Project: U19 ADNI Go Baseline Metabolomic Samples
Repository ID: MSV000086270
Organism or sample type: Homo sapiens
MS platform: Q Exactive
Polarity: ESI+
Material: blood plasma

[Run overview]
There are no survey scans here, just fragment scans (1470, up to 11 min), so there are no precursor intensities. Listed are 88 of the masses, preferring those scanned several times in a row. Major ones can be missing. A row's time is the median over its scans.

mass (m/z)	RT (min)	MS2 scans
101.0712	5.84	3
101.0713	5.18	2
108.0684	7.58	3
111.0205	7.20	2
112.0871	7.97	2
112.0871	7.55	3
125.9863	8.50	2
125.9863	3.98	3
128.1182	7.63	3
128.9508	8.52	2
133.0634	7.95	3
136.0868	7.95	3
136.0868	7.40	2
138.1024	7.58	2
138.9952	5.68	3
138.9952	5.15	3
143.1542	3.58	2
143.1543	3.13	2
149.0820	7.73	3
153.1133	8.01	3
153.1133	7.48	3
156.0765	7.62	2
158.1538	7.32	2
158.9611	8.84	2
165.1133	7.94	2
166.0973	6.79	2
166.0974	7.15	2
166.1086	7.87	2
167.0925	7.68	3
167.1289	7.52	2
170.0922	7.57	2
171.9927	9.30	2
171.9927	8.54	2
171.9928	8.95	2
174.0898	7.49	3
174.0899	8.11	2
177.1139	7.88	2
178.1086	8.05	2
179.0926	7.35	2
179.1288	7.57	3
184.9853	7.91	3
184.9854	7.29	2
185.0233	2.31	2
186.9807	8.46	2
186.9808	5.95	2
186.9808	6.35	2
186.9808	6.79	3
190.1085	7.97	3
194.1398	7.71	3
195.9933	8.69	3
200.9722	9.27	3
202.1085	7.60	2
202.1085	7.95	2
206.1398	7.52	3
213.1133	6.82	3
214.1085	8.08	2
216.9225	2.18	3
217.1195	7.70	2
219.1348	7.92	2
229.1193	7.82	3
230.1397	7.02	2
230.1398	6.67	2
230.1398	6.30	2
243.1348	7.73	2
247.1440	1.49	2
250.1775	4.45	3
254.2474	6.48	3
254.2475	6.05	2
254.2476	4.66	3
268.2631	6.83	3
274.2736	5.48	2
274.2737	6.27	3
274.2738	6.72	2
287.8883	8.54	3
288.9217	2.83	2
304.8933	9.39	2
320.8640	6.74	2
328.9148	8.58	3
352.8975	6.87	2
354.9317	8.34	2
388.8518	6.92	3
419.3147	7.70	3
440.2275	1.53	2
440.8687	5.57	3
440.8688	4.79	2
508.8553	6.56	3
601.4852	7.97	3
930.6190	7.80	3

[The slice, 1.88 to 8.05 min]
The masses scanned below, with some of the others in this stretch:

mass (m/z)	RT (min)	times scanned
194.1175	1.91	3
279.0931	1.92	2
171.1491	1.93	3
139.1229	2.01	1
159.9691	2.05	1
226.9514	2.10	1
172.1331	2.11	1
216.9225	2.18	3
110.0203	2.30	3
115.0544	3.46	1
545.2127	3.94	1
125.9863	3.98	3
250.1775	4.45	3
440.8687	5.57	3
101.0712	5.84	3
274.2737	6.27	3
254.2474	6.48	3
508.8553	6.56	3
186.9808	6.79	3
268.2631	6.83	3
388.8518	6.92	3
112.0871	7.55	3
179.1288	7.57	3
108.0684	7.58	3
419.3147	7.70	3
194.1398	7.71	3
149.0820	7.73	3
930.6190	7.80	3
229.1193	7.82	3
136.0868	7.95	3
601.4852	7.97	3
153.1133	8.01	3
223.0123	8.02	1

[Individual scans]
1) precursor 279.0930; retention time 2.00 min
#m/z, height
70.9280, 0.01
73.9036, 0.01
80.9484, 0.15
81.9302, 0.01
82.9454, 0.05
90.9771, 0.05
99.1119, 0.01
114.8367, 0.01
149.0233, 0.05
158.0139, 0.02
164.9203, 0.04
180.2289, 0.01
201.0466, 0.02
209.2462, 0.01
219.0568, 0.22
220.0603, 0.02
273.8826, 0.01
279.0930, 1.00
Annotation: Tentative composition C18H16OP+. This scan alone may not settle the call.

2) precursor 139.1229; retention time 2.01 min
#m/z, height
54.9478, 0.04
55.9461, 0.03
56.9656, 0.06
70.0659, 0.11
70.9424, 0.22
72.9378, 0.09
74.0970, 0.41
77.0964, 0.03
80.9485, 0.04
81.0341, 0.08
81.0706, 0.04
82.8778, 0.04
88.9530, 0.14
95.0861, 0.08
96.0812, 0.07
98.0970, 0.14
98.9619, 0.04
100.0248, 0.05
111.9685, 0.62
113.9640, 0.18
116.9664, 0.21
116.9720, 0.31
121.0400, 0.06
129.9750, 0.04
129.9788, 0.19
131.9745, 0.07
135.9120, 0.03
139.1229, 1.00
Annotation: Tentative composition C8H15N2+. This spectrum alone may not be enough to confirm it. Much of the strong signal is not assigned to this ion.

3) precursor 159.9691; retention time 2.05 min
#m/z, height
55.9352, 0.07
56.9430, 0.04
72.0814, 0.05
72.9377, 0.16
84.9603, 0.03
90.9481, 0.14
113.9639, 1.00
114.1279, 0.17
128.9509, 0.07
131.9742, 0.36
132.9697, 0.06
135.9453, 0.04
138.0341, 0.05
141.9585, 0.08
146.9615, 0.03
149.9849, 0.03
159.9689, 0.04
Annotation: Reads as inorganic or metal-containing ion.

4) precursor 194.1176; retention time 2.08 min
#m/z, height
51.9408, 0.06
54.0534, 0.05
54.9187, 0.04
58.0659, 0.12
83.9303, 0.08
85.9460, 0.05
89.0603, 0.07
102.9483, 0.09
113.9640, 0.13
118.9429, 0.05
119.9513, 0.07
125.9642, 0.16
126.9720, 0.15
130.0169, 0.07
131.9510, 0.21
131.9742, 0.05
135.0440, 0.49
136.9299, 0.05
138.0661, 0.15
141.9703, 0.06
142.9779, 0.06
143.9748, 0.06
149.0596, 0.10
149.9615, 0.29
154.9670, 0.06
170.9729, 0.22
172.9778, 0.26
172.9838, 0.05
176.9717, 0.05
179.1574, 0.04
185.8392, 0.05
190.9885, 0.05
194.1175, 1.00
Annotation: Composition C11H16NO2+; not identified further. This scan alone may not settle the call.

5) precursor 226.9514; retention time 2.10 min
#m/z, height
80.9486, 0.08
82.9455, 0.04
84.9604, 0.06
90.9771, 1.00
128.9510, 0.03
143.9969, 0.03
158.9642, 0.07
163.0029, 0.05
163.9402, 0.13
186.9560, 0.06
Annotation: Reads as salt cluster ion.

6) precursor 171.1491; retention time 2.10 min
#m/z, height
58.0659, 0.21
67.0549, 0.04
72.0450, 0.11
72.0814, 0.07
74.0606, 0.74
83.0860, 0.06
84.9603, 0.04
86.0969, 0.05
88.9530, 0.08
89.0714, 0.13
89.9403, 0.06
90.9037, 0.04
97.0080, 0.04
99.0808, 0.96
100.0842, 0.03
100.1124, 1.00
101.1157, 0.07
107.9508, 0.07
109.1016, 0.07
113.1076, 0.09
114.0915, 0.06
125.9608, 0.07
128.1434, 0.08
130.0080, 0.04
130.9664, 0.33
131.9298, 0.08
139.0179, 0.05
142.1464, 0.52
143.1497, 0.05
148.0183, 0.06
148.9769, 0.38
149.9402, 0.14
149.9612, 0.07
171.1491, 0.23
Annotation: C9H19N2O+; most likely C9H18N2O as [M+H]+. No structure assigned.
Peak formulas, by exact mass:
58.0659 C3H8N+
67.0549 C5H7+
72.0450 C3H6NO+ (loss of C6H13N)
72.0814 C4H10N+ (loss of C5H9NO)
74.0606 C3H8NO+ (loss of C6H11N)
83.0860 C6H11+ (loss of C3H8N2O)
86.0969 C5H12N+ (loss of C4H7NO)
89.0714 C3H9N2O+ (loss of C6H10)
99.0808 C6H11O+ (loss of C3H8N2)
100.1124 C6H14N+ (loss of C3H5NO)
109.1016 C8H13+ (loss of CH6N2O)
113.1076 C6H13N2+ (loss of C3H6O)
114.0915 C6H12NO+ (loss of C3H7N)
128.1434 C8H18N+ (loss of HNCO)
171.1491 C9H19N2O+ (precursor)

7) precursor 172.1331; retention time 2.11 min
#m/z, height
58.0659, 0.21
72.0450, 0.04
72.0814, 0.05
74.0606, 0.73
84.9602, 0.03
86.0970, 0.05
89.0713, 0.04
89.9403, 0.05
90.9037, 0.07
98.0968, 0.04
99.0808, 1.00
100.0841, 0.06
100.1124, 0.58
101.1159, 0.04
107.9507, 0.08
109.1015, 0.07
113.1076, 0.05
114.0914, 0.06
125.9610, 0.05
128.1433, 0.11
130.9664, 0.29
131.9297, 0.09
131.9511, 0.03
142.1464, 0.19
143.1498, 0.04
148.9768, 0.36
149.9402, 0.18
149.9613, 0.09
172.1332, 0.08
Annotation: C9H18NO2+; most likely C9H17NO2 as [M+H]+. No structure assigned.
Peak formulas, by exact mass:
58.0659 C3H8N+
72.0450 C3H6NO+
72.0814 C4H10N+
74.0606 C3H8NO+ (loss of C6H10O)
86.0970 C5H12N+ (loss of C4H6O2)
99.0808 C6H11O+ (loss of C3H7NO)
100.1124 C6H14N+ (loss of C3H4O2)
109.1015 C8H13+ (loss of CH5NO2)
114.0914 C6H12NO+ (loss of C3H6O)
128.1433 C8H18N+ (loss of CO2)
172.1332 C9H18NO2+ (precursor)

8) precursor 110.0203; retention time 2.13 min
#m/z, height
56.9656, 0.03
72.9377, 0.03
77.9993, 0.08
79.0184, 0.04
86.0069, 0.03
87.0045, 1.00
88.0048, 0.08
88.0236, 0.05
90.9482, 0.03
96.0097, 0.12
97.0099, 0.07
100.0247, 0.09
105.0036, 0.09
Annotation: Reads as inorganic or metal-containing ion.

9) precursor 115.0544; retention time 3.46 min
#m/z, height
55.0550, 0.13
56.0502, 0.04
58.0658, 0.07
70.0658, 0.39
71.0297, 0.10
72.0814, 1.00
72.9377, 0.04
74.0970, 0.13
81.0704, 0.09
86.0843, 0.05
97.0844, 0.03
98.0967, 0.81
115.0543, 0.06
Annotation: No confident match or formula.

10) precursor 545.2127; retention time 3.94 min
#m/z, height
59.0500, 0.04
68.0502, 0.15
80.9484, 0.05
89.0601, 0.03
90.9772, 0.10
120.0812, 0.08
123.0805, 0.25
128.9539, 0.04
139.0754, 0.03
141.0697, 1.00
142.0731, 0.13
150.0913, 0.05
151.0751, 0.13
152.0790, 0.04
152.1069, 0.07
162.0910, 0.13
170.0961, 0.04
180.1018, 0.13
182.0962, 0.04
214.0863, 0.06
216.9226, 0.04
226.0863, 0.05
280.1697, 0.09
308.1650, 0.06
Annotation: Formula candidates: C27H33N2O10+, score 0.22. Fragments with one fitting formula: 162.0910 C10H12NO+, 152.1069 C9H14NO+, 150.0913 C9H12NO+, 141.0697 C11H9+, 123.0805 C8H11O+, 120.0812 C8H10N+.

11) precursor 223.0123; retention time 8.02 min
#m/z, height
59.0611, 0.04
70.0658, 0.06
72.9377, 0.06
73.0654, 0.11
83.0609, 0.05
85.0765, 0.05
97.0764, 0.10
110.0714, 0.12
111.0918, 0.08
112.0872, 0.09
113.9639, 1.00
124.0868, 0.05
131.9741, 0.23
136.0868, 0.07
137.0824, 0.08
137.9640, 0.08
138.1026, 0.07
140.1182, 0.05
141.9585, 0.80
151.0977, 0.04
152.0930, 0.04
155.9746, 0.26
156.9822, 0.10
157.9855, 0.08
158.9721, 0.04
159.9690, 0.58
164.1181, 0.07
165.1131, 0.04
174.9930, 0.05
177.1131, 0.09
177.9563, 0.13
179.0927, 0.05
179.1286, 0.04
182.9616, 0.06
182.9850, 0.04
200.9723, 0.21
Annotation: Not annotated.

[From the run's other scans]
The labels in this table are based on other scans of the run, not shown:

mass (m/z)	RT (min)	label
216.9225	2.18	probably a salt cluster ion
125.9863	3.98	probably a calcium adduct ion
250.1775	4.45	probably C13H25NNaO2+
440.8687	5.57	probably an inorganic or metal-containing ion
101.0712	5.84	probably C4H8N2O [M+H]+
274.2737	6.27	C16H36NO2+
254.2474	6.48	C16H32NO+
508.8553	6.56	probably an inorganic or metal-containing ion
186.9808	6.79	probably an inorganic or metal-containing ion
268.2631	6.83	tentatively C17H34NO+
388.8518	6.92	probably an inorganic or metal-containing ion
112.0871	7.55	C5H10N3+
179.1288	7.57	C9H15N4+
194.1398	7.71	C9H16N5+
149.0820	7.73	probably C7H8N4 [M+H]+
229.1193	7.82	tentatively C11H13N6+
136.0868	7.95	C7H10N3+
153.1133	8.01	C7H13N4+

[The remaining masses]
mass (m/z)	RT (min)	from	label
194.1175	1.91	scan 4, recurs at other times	probably C11H16NO2+ (perhaps background, or a peak's tail)
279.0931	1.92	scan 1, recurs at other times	tentatively C18H16OP+ (perhaps background, or a peak's tail)
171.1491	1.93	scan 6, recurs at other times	probably C9H18N2O [M+H]+ (perhaps background, or a peak's tail)
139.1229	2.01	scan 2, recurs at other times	tentatively C8H15N2+ (the spectrum may be mixed) (perhaps background, or a peak's tail)
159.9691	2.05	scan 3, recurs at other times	probably an inorganic or metal-containing ion (perhaps background, or a peak's tail)
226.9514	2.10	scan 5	probably a salt cluster ion
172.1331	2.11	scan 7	probably C9H17NO2 [M+H]+
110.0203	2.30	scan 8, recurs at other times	probably an inorganic or metal-containing ion (perhaps background, or a peak's tail)
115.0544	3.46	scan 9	unknown
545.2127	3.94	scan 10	unknown
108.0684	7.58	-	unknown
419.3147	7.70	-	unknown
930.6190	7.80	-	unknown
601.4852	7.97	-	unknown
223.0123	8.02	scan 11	unknown